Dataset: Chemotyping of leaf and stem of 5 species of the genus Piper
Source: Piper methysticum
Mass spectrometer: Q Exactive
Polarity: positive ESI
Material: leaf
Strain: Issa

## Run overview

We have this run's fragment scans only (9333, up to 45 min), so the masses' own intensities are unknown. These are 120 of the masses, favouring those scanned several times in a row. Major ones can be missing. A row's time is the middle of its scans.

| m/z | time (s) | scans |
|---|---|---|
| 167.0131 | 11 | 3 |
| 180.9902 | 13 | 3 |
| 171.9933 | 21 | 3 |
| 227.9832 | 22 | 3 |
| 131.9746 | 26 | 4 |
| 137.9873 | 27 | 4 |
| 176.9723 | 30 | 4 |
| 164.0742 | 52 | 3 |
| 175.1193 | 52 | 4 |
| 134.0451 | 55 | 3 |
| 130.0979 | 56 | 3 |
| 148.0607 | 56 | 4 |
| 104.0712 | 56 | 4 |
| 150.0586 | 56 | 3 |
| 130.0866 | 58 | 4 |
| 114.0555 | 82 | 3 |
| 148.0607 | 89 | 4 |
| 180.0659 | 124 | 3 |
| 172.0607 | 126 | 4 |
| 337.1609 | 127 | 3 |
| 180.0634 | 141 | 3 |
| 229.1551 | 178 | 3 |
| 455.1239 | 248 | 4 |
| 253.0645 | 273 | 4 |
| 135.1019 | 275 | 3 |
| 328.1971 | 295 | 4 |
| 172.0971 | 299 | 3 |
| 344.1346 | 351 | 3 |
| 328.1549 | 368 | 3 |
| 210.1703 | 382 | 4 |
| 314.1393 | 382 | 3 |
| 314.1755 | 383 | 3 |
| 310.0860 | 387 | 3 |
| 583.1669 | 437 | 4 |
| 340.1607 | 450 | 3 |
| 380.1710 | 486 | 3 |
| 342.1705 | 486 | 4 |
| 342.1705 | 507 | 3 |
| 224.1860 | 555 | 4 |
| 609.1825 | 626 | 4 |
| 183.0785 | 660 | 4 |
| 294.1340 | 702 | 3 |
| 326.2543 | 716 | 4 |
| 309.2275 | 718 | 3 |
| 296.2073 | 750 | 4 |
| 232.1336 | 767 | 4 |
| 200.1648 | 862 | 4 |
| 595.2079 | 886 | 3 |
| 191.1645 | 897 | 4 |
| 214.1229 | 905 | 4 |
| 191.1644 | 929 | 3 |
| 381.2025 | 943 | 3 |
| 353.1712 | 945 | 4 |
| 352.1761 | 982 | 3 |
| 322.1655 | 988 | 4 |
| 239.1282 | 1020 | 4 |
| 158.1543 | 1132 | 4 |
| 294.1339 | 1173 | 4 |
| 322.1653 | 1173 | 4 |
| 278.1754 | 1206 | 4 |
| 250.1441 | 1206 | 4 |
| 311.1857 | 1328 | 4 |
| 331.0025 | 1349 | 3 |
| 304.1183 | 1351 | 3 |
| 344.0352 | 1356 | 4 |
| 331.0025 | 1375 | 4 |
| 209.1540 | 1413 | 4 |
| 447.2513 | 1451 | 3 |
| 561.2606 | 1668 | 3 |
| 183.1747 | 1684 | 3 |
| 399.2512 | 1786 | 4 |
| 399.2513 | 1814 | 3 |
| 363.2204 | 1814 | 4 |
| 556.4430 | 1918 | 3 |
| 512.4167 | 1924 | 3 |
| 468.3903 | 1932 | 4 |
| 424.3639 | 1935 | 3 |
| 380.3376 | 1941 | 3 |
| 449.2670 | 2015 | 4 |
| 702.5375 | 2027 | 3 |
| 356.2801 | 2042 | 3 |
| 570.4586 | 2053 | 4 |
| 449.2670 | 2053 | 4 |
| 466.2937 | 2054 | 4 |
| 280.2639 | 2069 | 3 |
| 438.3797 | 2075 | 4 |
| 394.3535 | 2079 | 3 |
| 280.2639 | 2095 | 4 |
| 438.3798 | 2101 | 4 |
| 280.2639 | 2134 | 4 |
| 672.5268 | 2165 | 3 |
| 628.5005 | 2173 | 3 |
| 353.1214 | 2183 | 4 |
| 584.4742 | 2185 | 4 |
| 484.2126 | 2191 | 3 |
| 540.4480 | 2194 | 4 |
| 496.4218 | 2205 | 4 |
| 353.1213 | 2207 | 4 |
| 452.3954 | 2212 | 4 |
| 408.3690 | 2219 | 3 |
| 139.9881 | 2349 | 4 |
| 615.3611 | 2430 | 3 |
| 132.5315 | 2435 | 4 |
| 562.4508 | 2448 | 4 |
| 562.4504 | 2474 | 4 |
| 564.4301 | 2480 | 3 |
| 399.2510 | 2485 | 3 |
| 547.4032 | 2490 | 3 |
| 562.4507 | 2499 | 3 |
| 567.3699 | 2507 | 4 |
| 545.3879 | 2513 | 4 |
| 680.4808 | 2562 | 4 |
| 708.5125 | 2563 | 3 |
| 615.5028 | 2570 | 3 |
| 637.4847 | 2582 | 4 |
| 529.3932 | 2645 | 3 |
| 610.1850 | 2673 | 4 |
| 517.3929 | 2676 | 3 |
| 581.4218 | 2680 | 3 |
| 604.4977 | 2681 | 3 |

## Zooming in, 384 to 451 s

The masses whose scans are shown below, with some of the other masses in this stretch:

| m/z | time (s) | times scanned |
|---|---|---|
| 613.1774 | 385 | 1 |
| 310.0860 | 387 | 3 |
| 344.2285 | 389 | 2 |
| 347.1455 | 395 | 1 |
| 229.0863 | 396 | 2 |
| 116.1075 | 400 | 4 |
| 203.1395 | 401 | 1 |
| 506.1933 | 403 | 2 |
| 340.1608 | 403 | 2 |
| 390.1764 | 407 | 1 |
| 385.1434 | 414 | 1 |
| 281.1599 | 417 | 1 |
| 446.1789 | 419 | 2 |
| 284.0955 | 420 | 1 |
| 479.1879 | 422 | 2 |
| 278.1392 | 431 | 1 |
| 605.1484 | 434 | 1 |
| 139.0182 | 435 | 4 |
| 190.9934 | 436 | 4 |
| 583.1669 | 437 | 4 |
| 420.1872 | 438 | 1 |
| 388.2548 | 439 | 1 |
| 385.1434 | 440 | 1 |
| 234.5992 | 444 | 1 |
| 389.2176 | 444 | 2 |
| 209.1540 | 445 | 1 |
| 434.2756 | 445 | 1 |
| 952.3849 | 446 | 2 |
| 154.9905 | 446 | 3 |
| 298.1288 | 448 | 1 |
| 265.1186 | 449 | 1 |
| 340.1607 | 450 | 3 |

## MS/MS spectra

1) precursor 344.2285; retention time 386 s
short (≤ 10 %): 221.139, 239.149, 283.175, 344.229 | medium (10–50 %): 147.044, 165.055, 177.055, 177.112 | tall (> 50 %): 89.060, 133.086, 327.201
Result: C14H30O8, seen as [M+NH4]+; assigned to heptaethylene glycol, OCCOCCOCCOCCOCCOCCOCCO. (p = 0.94). Class: Organooxygen compounds.
Possible structures for C14H30O8 [M+NH4]+ (probability):
  heptaethylene glycol, OCCOCCOCCOCCOCCOCCOCCO 0.94
  other 0.06
Fragment ions:
  89.060 = C4H9O2+ (*CCOCCO)
  133.086 = C6H13O3+ (*CCOCCOCCO)
  147.044 = C9H7O2+
  165.055 = C9H9O3+
  177.112 = C8H17O4+ (*CCOCCOCCOCCO)
  239.149 = C10H23O6+ (*OCCOCCOCCOCCOCCO)
  283.175 = C12H27O7+ (*OCCOCCOCCOCCOCCOCCO)
  327.201 = C14H31O8+ loss of NH3
  344.229 = precursor

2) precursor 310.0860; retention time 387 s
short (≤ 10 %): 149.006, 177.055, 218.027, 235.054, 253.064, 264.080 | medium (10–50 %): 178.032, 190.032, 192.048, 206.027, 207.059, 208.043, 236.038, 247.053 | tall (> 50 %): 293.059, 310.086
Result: Likely formula C13H15N3O4S ([M+H]+, ion C13H16N3O4S+). (p = 0.91). Class: Carboxylic acids and derivatives.
Possible structures for C13H15N3O4S [M+H]+ (probability):
  NC(Cc1cc(O)c2c(c1)SCC=N2)C(=O)NCC(=O)O (in silico) 0.12
  CNC(=O)C1=Nc2c(O)cc(CC(N)C(=O)O)cc2SC1 (in silico) 0.05
  other 0.83
Fragment ions:
  149.006 = C8H5OS+ loss of C5H11N3O3
  177.055 = C10H9O3+ loss of C3H7N3OS
  178.032 = C9H8NOS+ loss of C4H8N2O3
  190.032 = C10H8NOS+ loss of C3H8N2O3
  192.048 = C10H10NOS+ loss of C3H6N2O3
  206.027 = C10H8NO2S+ loss of C3H8N2O2
  207.059 = C10H11N2OS+ loss of C3H5NO3
  208.043 = C10H10NO2S+ loss of C3H6N2O2
  218.027 = C11H8NO2S+ loss of C2H8N2O2
  236.038 = C11H10NO3S+ loss of C2H6N2O
  253.064 = C11H13N2O3S+ loss of C2H3NO
  264.080 = C12H14N3O2S+ loss of CH2O2
  293.059 = C13H13N2O4S+ loss of NH3
  310.086 = precursor

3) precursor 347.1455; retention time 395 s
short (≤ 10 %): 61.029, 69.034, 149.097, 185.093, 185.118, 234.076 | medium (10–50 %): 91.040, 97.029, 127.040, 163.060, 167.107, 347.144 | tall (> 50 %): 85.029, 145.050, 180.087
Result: Likely formula C14H19NO8 ([M+NH4]+, ion C14H23N2O8+). (p = 0.95). Class: Organooxygen compounds.
Possible structures for C14H19NO8 [M+NH4]+ (probability):
  O=[N+]([O-])CCc1ccc(OC2OC(CO)C(O)C(O)C2O)cc1 0.13
  O=[N+]([O-])c1ccc(CCOC2OC(CO)C(O)C(O)C2O)cc1 0.04
  other 0.83
Fragment ions:
  69.034 = C4H5O+
  85.029 = C4H5O2+
  91.040 = C3H7O3+
  97.029 = C5H5O2+
  127.040 = C6H7O3+
  145.050 = C6H9O4+
  163.060 = C6H11O5+ loss of C8H12N2O3
  167.107 = C10H15O2+ loss of C4H8N2O6
  180.087 = C6H14NO5+ loss of C8H9NO3
  185.093 = C8H13N2O3+ loss of C6H10O5
  185.118 = C10H17O3+ loss of C4H6N2O5
  347.144 = precursor

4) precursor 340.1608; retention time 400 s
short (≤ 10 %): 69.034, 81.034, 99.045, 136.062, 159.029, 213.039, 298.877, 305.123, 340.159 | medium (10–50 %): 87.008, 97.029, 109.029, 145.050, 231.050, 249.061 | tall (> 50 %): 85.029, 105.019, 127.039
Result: Likely formula C13H22O9 ([M+NH4]+, ion C13H26NO9+). (p = 0.99).
Possible structures for C13H22O9 [M+NH4]+ (probability):
  CCCCOC1OC(COC(=O)CC(=O)O)C(O)C(O)C1O (in silico) 0.11
  CC(C)COC1OC(COC(=O)CC(=O)O)C(O)C(O)C1O (in silico) 0.03
  other 0.86
Fragment ions:
  69.034 = C4H5O+
  81.034 = C5H5O+
  85.029 = C4H5O2+
  87.008 = C3H3O3+
  97.029 = C5H5O2+
  99.045 = C5H7O2+
  105.019 = C3H5O4+
  109.029 = C6H5O2+
  127.039 = C6H7O3+
  145.050 = C6H9O4+ loss of C7H17NO5
  159.029 = C6H7O5+
  305.123 = C13H21O8+ loss of H2O + NH3
  340.159 = precursor

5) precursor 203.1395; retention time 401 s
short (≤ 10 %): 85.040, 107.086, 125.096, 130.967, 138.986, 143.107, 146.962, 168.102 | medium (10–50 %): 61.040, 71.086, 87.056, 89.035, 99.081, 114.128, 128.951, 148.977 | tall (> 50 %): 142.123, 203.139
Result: The ion is C9H19N2O3+. (p = 1.00).
Fragment ions:
  71.086 = C5H11+ loss of C4H8N2O3
  85.040 = C3H5N2O+ loss of C6H14O2
  87.056 = C3H7N2O+ loss of C6H12O2
  89.035 = C2H5N2O2+ loss of C7H14O
  99.081 = C6H11O+ loss of C3H8N2O2
  107.086 = C8H11+
  114.128 = C7H16N+ loss of C2H3NO3
  125.096 = C8H13O+ loss of CH6N2O2
  142.123 = C8H16NO+ loss of CH3NO2
  143.107 = C8H15O2+ loss of CH4N2O
  168.102 = C9H14NO2+ loss of H2O + NH3
  203.139 = precursor

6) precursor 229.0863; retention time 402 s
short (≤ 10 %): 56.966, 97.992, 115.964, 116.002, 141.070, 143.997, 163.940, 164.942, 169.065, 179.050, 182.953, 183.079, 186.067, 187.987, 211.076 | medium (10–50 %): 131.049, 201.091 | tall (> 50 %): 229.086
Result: Likely Desmethoxyyangonin, COc1cc(C=Cc2ccccc2)oc(=O)c1 (C14H12O3, [M+H]+). (p = 0.72). Class: Kavalactones.
Possible structures for C14H12O3 [M+H]+ (probability):
  Desmethoxyyangonin, COc1cc(C=Cc2ccccc2)oc(=O)c1 0.72
  2-methoxy-6-[(E)-2-phenylethenyl]pyran-4-one, COc1cc(=O)cc(C=Cc2ccccc2)o1 0.04
  other 0.24
Fragment ions:
  131.049 = C9H7O+ loss of C5H6O2
  141.070 = C11H9+ loss of C3H4O3
  169.065 = C12H9O+ loss of C2H4O2
  186.067 = C12H10O2+•
  201.091 = C13H13O2+ loss of CO
  211.076 = C14H11O2+ loss of H2O
  229.086 = precursor

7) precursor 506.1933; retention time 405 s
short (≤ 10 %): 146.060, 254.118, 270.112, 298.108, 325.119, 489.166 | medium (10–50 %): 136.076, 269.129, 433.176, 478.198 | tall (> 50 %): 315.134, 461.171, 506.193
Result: Likely formula C27H27N3O7 ([M+H]+, ion C27H28N3O7+). (p = 0.97). Class: Carboxylic acids and derivatives.
Possible structures for C27H27N3O7 [M+H]+ (probability):
  NC1Cc2ccc(O)c(c2)Oc2ccc(cc2)CC(C(=O)O)NC(=O)C(Cc2ccc(O)cc2)NC1=O (in silico) 0.12
  NC1Cc2ccc(cc2)Oc2cc(ccc2O)CC(C(=O)O)NC(=O)C(Cc2ccc(O)cc2)NC1=O (in silico) 0.04
  other 0.84
Fragment ions:
  136.076 = C8H10NO+
  146.060 = C9H8NO+
  269.129 = C16H17N2O2+
  270.112 = C16H16NO3+
  298.108 = C17H16NO4+
  315.134 = C17H19N2O4+ loss of C10H9NO3
  325.119 = C18H17N2O4+ loss of C9H11NO3
  433.176 = C25H25N2O5+ loss of C2H3NO2
  461.171 = C26H25N2O6+ loss of CH3NO
  478.198 = C26H28N3O6+ loss of CO
  489.166 = C27H25N2O7+ loss of NH3
  506.193 = precursor

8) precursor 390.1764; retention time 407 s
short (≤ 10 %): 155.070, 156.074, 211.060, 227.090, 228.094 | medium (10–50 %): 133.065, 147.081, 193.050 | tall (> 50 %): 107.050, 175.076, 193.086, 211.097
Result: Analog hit: Benzenepentanoic acid, beta-(hexopyranosyloxy)- | O=C(O)CC(CCc1ccccc1)OC1OC(CO)C(O)C(O)C1O | [M+NH4]+ | delta +15.9949 | +O. Likely C17H24O9, observed as [M+NH4]+. Most simply an extra oxygen (hydroxylated or oxidized form), position undetermined. Treat the relationship as a lead only.
Fragment ions:
  107.050 = C7H7O+
  133.065 = C9H9O+
  147.081 = C10H11O+
  175.076 = C11H11O2+
  193.086 = C11H13O3+ loss of C6H15NO6
  211.060 = C10H11O5+ loss of C7H17NO4
  211.097 = C11H15O4+ loss of C6H13NO5

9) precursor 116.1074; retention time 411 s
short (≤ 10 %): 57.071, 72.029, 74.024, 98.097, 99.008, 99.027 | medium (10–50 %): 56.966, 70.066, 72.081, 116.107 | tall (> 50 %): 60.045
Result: The ion is C6H14NO+. (p = 1.00).
Fragment ions:
  57.071 = C4H9+ loss of C2H5NO
  60.045 = C2H6NO+ loss of C4H8
  70.066 = C4H8N+ loss of C2H6O
  72.081 = C4H10N+ loss of C2H4O
  98.097 = C6H12N+ loss of H2O
  116.107 = precursor

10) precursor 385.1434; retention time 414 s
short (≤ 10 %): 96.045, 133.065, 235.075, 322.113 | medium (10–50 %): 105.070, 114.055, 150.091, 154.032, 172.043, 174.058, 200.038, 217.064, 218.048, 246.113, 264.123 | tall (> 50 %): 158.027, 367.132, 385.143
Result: Likely formula C17H24N2O6S ([M+H]+, ion C17H25N2O6S+). (p = 0.99). Class: Carboxylic acids and derivatives.
Fragment ions:
  96.045 = C5H6NO+
  105.070 = C8H9+
  114.055 = C5H8NO2+
  133.065 = C9H9O+
  150.091 = C9H12NO+
  154.032 = C7H8NOS+
  158.027 = C6H8NO2S+
  172.043 = C7H10NO2S+
  174.058 = C7H12NO2S+
  200.038 = C8H10NO3S+ loss of C9H15NO3
  217.064 = C8H13N2O3S+ loss of C9H12O3
  218.048 = C8H12NO4S+ loss of C9H13NO2
  246.113 = C14H16NO3+ loss of C3H9NO3S
  264.123 = C14H18NO4+ loss of C3H7NO2S
  367.132 = C17H23N2O5S+ loss of H2O
  385.143 = precursor

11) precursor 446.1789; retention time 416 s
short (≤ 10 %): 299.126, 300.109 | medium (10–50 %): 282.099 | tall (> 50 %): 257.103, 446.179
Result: Likely Tetrahydrofolic acid, Nc1nc2c(c(=O)[nH]1)NC(CNc1ccc(C(=O)NC(CCC(=O)O)C(=O)O)cc1)CN2 (C19H23N7O6, [M+H]+). (p = 0.74). Class: Carboxylic acids and derivatives.
Possible structures for C19H23N7O6 [M+H]+ (probability):
  Tetrahydrofolic acid, Nc1nc2c(c(=O)[nH]1)NC(CNc1ccc(C(=O)NC(CCC(=O)O)C(=O)O)cc1)CN2 0.74
  other 0.26
Fragment ions:
  257.103 = C13H13N4O2+ loss of C6H11N3O4
  282.099 = C14H12N5O2+ loss of C5H12N2O4
  299.126 = C14H15N6O2+ (*C(=O)c1ccc(NCC2CNc3nc(N)[nH]c(=O)c3N2)cc1)
  300.109 = C14H14N5O3+ loss of C5H10N2O3
  446.179 = precursor

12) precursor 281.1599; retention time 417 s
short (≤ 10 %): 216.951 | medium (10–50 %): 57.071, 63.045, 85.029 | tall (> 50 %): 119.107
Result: Likely formula C12H24O7 ([M+H]+, ion C12H25O7+). (p = 0.98). Class: Organooxygen compounds.
Possible structures for C12H24O7 [M+H]+ (probability):
  2-(2-butoxyethoxy)-6-(hydroxymethyl)oxane-3,4,5-triol, CCCCOCCOC1OC(CO)C(O)C(O)C1O (in silico) 0.22
  other 0.78
Fragment ions:
  57.071 = C4H9+
  63.045 = C2H7O2+
  85.029 = C4H5O2+
  119.107 = C6H15O2+ loss of C6H10O5

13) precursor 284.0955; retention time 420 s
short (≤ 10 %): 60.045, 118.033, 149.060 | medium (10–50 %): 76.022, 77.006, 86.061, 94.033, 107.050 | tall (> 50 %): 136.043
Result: Likely formula C13H17NO4S ([M+H]+, ion C13H18NO4S+). (p = 0.84).
Fragment ions:
  60.045 = C2H6NO+
  76.022 = C2H6NS+
  77.006 = C2H5OS+
  86.061 = C4H8NO+ loss of C9H10O3S
  94.033 = C2H8NOS+ loss of C11H10O3
  107.050 = C7H7O+ loss of C6H11NO3S
  118.033 = C4H8NOS+ loss of C9H10O3
  136.043 = C4H10NO2S+ loss of C9H8O2
  149.060 = C9H9O2+ loss of C4H9NO2S

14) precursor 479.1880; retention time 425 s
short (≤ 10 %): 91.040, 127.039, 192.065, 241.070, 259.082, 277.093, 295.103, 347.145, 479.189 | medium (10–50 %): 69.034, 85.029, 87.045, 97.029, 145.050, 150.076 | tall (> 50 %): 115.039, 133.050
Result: Likely formula C19H27NO12 ([M+NH4]+, ion C19H31N2O12+). (p = 0.98).
Possible structures for C19H27NO12 [M+NH4]+ (probability):
  O=[N+]([O-])CCc1ccc(OC2OC(COC3OCC(O)(CO)C3O)C(O)C(O)C2O)cc1 0.50
  other 0.50
Fragment ions:
  69.034 = C4H5O+
  85.029 = C4H5O2+
  87.045 = C4H7O2+
  91.040 = C3H7O3+
  97.029 = C5H5O2+
  115.039 = C5H7O3+
  127.039 = C6H7O3+
  133.050 = C5H9O4+
  145.050 = C6H9O4+
  150.076 = C5H12NO4+
  259.082 = C11H15O7+
  295.103 = C11H19O9+ loss of C8H12N2O3
  347.145 = C14H23N2O8+ loss of C5H8O4
  479.189 = precursor

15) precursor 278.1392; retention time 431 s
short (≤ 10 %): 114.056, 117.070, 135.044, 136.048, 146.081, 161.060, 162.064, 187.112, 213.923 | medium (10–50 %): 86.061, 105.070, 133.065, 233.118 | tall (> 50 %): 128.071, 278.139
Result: The ion is C15H20NO4+. (p = 1.00).
Fragment ions:
  86.061 = C4H8NO+ loss of C11H12O3
  105.070 = C8H9+ loss of C7H11NO4
  114.056 = C5H8NO2+ loss of C10H12O2
  117.070 = C9H9+ loss of C6H11NO4
  128.071 = C6H10NO2+ loss of C9H10O2
  133.065 = C9H9O+ loss of C6H11NO3
  135.044 = C8H7O2+ loss of C7H13NO2
  146.081 = C6H12NO3+ loss of C9H8O
  187.112 = C13H15O+ loss of C2H5NO3
  233.118 = C14H17O3+ loss of CH3NO
  278.139 = precursor

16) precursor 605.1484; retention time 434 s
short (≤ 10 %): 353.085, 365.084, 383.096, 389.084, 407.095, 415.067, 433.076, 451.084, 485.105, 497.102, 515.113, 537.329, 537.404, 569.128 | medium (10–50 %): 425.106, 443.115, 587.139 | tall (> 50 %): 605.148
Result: The ion is C26H30NaO15+. (p = 0.97).
Fragment ions:
  353.085 = C14H18NaO9+
  365.084 = C15H18NaO9+
  383.096 = C15H20NaO10+
  389.084 = C17H18NaO9+
  407.095 = C17H20NaO10+ loss of C9H10O5
  415.067 = C20H15O10+
  425.106 = C17H22NaO11+ loss of C9H8O4
  433.076 = C18H18NaO11+ loss of C8H12O4
  451.084 = C18H20NaO12+ loss of C8H10O3
  587.139 = C26H28NaO14+ loss of H2O
  605.148 = precursor

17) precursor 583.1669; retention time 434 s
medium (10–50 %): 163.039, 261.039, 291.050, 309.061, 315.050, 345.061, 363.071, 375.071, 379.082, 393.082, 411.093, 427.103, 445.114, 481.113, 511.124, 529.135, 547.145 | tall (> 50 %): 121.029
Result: Likely formula C26H30O15 ([M+H]+, ion C26H31O15+). (p = 0.98).
Possible structures for C26H30O15 [M+H]+ (probability):
  O=C(CC(=O)c1c(O)c(C2OCC(O)C(O)C2O)c(O)c(C2OC(CO)C(O)C(O)C2O)c1O)c1ccc(O)cc1 0.12
  other 0.88
Fragment ions:
  121.029 = C7H5O2+
  163.039 = C9H7O3+
  261.039 = C13H9O6+
  291.050 = C14H11O7+
  309.061 = C14H13O8+
  315.050 = C16H11O7+
  345.061 = C17H13O8+
  363.071 = C17H15O9+
  375.071 = C18H15O9+
  393.082 = C18H17O10+ loss of C8H14O5
  411.093 = C18H19O11+ loss of C8H12O4
  445.114 = C22H21O10+ loss of C4H10O5
  481.113 = C25H21O10+
  511.124 = C26H23O11+
  529.135 = C26H25O12+ loss of 3 H2O
  547.145 = C26H27O13+ loss of 2 H2O

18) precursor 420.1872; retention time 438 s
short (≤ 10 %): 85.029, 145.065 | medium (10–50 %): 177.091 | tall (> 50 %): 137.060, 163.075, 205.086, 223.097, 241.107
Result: Likely formula C18H26O10 ([M+NH4]+, ion C18H30NO10+). (p = 1.00).
Fragment ions:
  137.060 = C8H9O2+
  163.075 = C10H11O2+
  177.091 = C11H13O2+
  205.086 = C12H13O3+
  223.097 = C12H15O4+ loss of C6H15NO6
  241.107 = C12H17O5+ loss of C6H13NO5

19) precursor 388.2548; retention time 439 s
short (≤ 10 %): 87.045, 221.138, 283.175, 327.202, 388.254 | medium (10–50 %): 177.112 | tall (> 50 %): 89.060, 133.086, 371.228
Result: C16H34O9, seen as [M+NH4]+; assigned to Octaethylene glycol, OCCOCCOCCOCCOCCOCCOCCOCCO. (p = 0.92). Class: Organooxygen compounds.
Possible structures for C16H34O9 [M+NH4]+ (probability):
  Octaethylene glycol, OCCOCCOCCOCCOCCOCCOCCOCCO 0.92
  other 0.08
Fragment ions:
  89.060 = C4H9O2+ (*CCOCCO)
  133.086 = C6H13O3+ (*CCOCCOCCO)
  177.112 = C8H17O4+ (*CCOCCOCCOCCO)
  371.228 = C16H35O9+ loss of NH3
  388.254 = precursor

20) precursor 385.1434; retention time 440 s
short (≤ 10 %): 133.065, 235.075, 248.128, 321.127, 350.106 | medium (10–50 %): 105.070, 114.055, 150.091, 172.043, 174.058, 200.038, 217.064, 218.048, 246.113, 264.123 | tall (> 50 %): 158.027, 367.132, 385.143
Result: Likely formula C17H24N2O6S ([M+H]+, ion C17H25N2O6S+). (p = 0.99). Class: Carboxylic acids and derivatives.
Fragment ions:
  105.070 = C8H9+
  114.055 = C5H8NO2+
  133.065 = C9H9O+
  150.091 = C9H12NO+
  158.027 = C6H8NO2S+
  172.043 = C7H10NO2S+
  174.058 = C7H12NO2S+
  200.038 = C8H10NO3S+ loss of C9H15NO3
  217.064 = C8H13N2O3S+ loss of C9H12O3
  218.048 = C8H12NO4S+ loss of C9H13NO2
  246.113 = C14H16NO3+ loss of C3H9NO3S
  248.128 = C14H18NO3+ loss of C3H7NO3S
  264.123 = C14H18NO4+ loss of C3H7NO2S
  321.127 = C16H21N2O3S+ loss of CH2O2 + H2O
  350.106 = C17H20NO5S+ loss of H2O + NH3
  367.132 = C17H23N2O5S+ loss of H2O
  385.143 = precursor

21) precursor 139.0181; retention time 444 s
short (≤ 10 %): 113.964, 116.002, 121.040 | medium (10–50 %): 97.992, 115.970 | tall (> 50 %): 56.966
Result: Likely calcium adduct ion: CaC4H7N2O+. This scan alone may not settle the call. (p = 0.90)

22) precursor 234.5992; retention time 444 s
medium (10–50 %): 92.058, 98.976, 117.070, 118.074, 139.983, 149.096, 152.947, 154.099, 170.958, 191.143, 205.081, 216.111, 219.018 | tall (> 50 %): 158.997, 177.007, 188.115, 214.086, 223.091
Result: No formula scored well. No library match.

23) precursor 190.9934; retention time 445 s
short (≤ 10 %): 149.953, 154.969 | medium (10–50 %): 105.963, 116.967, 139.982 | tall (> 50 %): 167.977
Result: Reads as inorganic or metal-containing ion. (p = 0.80)

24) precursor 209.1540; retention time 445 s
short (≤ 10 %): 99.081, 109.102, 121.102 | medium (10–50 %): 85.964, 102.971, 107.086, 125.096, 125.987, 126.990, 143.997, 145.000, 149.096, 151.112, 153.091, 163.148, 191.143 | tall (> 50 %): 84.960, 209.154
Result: Best ion formula, uncertain: C13H21O2+. Possibly formed in the source. Much of the strong signal is not assigned to this ion.

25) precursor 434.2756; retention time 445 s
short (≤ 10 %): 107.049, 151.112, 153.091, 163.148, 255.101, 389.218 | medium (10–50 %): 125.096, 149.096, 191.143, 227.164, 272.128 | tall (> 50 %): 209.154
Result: Likely formula C21H36O8 ([M+NH4]+, ion C21H40NO8+). (p = 0.81).
Fragment ions:
  107.049 = C7H7O+
  125.096 = C8H13O+
  149.096 = C10H13O+
  191.143 = C13H19O+
  209.154 = C13H21O2+
  227.164 = C13H23O3+
  389.218 = C19H33O8+ loss of C2H7N

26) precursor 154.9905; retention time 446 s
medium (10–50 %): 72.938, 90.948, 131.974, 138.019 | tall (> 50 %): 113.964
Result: Reads as inorganic or metal-containing ion. (p = 0.80)

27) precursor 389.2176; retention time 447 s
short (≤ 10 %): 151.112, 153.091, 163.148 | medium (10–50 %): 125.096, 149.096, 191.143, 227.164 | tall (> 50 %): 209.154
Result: Likely formula C19H32O8 ([M+H]+, ion C19H33O8+). (p = 0.96). Class: Fatty Acyls.
Fragment ions:
  125.096 = C8H13O+
  149.096 = C10H13O+
  151.112 = C10H15O+
  153.091 = C9H13O2+
  163.148 = C12H19+
  191.143 = C13H19O+ loss of C6H14O7
  209.154 = C13H21O2+ loss of C6H12O6
  227.164 = C13H23O3+ loss of C6H10O5

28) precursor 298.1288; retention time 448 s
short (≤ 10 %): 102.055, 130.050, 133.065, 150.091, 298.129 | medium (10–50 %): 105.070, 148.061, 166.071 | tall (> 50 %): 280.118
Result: Likely formula C14H19NO6 ([M+H]+, ion C14H20NO6+). (p = 0.94).
Possible structures for C14H19NO6 [M+H]+ (probability):
  O=C(CCc1ccccc1)NCC(O)C(O)C(O)C(=O)O (in silico) 0.07
  O=C(CCc1ccccc1)NC(C(=O)O)C(O)C(O)CO (in silico) 0.03
  other 0.90
Fragment ions:
  102.055 = C4H8NO2+ loss of C10H12O4
  105.070 = C8H9+ loss of C6H11NO6
  130.050 = C5H8NO3+ loss of C9H12O3
  133.065 = C9H9O+ loss of C5H11NO5
  148.061 = C5H10NO4+ loss of C9H10O2
  166.071 = C5H12NO5+ loss of C9H8O
  280.118 = C14H18NO5+ loss of H2O
  298.129 = precursor

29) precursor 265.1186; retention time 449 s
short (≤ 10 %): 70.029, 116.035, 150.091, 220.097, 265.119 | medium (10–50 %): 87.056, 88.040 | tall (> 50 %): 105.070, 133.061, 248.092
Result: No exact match. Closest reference: a known compound, NC(CC(=O)NC(=O)Cc1ccccc1)C(=O)O ([M+H]+ 251.1026), shifted by +14.0157 (+CH2). Formula C13H16N2O4, [M+H]+. Suggests one more CH2 (methylated form or homolog).
Fragment ions:
  70.029 = C3H4NO+ loss of C10H13NO3
  87.056 = C3H7N2O+ loss of C10H10O3
  88.040 = C3H6NO2+ loss of C10H11NO2
  105.070 = C8H9+ loss of C5H8N2O4
  116.035 = C4H6NO3+ loss of C9H11NO
  133.061 = C4H9N2O3+ loss of C9H8O
  150.091 = C9H12NO+ loss of C4H5NO3
  220.097 = C12H14NO3+ loss of CH3NO
  248.092 = C13H14NO4+ loss of NH3
  265.119 = precursor

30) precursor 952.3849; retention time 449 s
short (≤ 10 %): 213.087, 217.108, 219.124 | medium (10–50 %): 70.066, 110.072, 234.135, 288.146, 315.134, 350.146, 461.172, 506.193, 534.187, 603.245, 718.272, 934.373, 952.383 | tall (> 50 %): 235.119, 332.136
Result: Precursor loses H2O to 934.373. Small ions: 110.072 C5H8N3+. Possible markers: 110.072 (histidine immonium). No formula scored well. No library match.

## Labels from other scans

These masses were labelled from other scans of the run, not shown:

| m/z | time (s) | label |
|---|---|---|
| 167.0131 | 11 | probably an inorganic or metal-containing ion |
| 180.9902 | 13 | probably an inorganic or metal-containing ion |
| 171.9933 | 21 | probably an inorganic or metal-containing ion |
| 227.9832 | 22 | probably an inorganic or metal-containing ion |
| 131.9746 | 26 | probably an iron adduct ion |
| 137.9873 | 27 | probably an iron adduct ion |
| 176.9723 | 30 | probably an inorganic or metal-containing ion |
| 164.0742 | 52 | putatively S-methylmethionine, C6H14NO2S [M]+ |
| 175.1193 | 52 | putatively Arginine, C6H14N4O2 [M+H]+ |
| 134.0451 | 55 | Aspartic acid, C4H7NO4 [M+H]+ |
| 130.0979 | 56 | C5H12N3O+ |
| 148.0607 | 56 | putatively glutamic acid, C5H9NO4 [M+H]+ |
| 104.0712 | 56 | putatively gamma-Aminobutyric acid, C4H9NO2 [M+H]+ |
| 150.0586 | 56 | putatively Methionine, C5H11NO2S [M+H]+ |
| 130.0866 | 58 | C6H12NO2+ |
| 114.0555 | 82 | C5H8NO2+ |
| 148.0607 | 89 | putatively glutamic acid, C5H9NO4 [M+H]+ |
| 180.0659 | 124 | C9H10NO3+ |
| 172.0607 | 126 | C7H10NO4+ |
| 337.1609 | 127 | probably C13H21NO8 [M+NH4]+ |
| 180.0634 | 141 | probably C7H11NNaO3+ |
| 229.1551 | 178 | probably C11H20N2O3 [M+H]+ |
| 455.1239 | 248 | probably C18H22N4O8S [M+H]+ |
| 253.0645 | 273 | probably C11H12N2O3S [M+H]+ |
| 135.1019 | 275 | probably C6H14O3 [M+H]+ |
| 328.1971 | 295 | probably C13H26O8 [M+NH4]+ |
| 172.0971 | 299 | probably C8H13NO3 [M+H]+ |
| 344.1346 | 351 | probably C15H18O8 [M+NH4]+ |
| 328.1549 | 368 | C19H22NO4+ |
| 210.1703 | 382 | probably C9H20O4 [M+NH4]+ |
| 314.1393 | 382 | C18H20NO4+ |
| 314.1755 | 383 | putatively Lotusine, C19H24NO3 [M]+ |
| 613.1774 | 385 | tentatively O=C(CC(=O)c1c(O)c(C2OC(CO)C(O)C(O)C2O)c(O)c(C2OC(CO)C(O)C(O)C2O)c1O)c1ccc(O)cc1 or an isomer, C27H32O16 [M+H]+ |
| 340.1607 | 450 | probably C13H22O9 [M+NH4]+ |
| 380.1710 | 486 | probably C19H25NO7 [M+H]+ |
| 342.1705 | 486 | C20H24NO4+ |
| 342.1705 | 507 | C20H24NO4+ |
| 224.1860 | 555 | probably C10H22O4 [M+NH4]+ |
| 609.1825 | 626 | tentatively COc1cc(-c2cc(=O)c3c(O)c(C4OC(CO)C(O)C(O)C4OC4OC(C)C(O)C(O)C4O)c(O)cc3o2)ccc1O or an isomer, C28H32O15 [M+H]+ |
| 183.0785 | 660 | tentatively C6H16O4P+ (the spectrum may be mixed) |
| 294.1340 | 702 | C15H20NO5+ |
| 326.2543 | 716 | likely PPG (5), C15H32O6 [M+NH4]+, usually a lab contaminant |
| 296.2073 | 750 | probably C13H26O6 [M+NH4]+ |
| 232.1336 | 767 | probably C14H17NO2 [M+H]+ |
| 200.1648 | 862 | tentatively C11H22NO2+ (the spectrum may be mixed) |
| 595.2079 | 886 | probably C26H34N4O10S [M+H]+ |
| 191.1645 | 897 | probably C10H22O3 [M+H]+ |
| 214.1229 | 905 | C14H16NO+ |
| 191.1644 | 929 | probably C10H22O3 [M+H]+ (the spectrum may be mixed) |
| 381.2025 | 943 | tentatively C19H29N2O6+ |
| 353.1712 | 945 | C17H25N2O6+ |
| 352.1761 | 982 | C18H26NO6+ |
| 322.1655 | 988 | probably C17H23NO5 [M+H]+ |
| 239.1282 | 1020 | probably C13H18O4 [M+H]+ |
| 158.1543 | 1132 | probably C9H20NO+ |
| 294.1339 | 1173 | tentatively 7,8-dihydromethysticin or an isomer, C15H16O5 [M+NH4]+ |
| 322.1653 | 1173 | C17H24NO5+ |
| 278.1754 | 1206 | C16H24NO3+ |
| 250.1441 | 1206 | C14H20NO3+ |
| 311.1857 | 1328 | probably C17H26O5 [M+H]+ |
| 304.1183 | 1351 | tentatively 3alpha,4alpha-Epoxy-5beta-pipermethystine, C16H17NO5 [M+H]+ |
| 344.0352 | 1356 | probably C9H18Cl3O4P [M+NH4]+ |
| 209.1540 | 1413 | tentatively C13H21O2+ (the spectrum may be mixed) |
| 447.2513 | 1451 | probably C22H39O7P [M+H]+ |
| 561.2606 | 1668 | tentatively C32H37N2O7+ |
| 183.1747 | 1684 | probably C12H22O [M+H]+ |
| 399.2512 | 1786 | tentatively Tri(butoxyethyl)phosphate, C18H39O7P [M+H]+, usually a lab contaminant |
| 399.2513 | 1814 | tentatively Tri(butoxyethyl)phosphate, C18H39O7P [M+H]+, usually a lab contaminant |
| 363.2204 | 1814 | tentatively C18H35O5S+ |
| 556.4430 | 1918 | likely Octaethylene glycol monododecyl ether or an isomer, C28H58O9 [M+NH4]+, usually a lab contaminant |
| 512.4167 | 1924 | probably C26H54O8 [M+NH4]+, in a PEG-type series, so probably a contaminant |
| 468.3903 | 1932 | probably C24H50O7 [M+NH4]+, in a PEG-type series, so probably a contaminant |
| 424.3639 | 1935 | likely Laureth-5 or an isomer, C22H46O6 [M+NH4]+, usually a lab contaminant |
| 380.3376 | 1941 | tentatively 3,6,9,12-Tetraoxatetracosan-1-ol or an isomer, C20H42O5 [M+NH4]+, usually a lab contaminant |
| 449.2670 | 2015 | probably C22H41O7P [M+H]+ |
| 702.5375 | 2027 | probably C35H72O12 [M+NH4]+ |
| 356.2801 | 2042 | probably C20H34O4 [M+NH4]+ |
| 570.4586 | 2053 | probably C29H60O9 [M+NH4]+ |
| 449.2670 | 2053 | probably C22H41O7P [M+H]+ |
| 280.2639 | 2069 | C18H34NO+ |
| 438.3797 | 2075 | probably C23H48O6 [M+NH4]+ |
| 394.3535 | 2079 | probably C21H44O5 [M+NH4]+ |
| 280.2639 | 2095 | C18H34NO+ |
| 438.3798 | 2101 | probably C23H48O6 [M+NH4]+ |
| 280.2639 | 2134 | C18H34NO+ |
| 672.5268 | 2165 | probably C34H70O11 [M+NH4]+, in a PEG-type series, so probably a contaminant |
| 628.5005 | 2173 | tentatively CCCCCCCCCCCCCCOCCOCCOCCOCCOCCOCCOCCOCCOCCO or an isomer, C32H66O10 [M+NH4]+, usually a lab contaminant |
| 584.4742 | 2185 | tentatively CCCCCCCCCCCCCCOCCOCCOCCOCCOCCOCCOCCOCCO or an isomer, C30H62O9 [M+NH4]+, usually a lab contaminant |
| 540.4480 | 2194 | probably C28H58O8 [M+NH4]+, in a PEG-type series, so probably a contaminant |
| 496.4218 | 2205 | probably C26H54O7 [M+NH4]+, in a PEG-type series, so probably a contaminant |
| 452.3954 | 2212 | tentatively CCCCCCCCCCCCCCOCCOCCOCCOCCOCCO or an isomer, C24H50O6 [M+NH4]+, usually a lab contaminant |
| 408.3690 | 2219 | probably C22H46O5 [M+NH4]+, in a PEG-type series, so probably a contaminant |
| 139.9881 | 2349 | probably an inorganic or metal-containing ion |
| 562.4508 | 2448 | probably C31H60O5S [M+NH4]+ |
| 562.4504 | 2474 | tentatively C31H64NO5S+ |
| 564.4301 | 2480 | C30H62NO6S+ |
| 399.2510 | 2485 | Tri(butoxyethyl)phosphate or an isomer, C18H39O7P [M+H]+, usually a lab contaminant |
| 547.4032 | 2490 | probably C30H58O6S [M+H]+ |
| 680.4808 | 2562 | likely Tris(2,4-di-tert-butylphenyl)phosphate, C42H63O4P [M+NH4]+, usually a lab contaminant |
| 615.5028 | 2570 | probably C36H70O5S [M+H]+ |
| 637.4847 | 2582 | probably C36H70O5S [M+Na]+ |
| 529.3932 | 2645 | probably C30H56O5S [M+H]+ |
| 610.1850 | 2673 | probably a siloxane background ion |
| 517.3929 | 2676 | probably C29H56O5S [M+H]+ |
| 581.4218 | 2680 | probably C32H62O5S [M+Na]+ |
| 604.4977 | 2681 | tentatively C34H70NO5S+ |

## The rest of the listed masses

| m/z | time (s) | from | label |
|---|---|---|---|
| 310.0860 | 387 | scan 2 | probably C13H15N3O4S [M+H]+ |
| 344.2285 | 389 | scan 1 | heptaethylene glycol, C14H30O8 [M+NH4]+, usually a lab contaminant |
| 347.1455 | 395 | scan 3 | probably C14H19NO8 [M+NH4]+ |
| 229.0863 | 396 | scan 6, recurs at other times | likely Desmethoxyyangonin, C14H12O3 [M+H]+ (perhaps background, or a peak's tail) |
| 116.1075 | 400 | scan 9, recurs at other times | C6H14NO+ (perhaps background, or a peak's tail) |
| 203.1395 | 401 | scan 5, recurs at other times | C9H19N2O3+ (perhaps background, or a peak's tail) |
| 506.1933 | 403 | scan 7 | probably C27H27N3O7 [M+H]+ |
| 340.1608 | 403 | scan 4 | probably C13H22O9 [M+NH4]+ |
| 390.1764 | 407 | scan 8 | probably C17H24O9 [M+NH4]+ |
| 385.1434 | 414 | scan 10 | probably C17H24N2O6S [M+H]+ |
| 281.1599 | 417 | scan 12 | probably C12H24O7 [M+H]+ |
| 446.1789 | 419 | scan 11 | likely Tetrahydrofolic acid, C19H23N7O6 [M+H]+ |
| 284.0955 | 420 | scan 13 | probably C13H17NO4S [M+H]+ |
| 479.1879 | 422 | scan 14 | probably C19H27NO12 [M+NH4]+ |
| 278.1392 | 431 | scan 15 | C15H20NO4+ |
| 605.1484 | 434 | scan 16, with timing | probably [M+Na]+ of the molecule that gives 583.1669 (C26H30O15) |
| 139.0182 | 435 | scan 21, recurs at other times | probably a calcium adduct ion (perhaps background, or a peak's tail) |
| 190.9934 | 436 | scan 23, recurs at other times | probably an inorganic or metal-containing ion (perhaps background, or a peak's tail) |
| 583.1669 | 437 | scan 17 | probably C26H30O15 [M+H]+ |
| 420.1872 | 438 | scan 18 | probably C18H26O10 [M+NH4]+ |
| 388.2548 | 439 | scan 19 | Octaethylene glycol, C16H34O9 [M+NH4]+, usually a lab contaminant |
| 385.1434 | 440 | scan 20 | probably C17H24N2O6S [M+H]+ |
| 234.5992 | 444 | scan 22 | unlabelled |
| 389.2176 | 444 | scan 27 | probably C19H32O8 [M+H]+ |
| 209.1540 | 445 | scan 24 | tentatively C13H21O2+ (the spectrum may be mixed) |
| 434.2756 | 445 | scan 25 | probably C21H36O8 [M+NH4]+ |
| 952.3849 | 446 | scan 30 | unlabelled |
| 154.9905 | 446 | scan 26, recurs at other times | probably an inorganic or metal-containing ion (perhaps background, or a peak's tail) |
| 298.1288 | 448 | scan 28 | probably C14H19NO6 [M+H]+ |
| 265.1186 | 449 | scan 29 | probably C13H16N2O4 [M+H]+ |
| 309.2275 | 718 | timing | probably [M+H]+ of the molecule that gives 326.2543 (likely PPG (5)), usually a lab contaminant |
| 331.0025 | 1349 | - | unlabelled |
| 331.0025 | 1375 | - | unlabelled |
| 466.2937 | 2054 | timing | probably [M+NH4]+ of the molecule that gives 449.2670 (C22H41O7P) |
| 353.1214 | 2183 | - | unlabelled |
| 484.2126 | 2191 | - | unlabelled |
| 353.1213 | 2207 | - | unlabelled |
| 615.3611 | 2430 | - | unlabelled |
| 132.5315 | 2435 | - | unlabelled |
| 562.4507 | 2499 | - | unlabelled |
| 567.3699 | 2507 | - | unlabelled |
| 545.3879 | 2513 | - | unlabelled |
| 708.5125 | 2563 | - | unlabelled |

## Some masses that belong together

- At 437 s, 2 masses probably come from one molecule, C26H30O15: 583.1669 [M+H]+ and 605.1484 [M+Na]+.
- At 716 s, 2 masses probably come from one molecule, likely PPG (5) (C15H32O6), usually a lab contaminant: 326.2543 [M+NH4]+ and 309.2275 [M+H]+.
- At 2053 s, 2 masses probably come from one molecule, C22H41O7P: 449.2670 [M+H]+ and 466.2937 [M+NH4]+.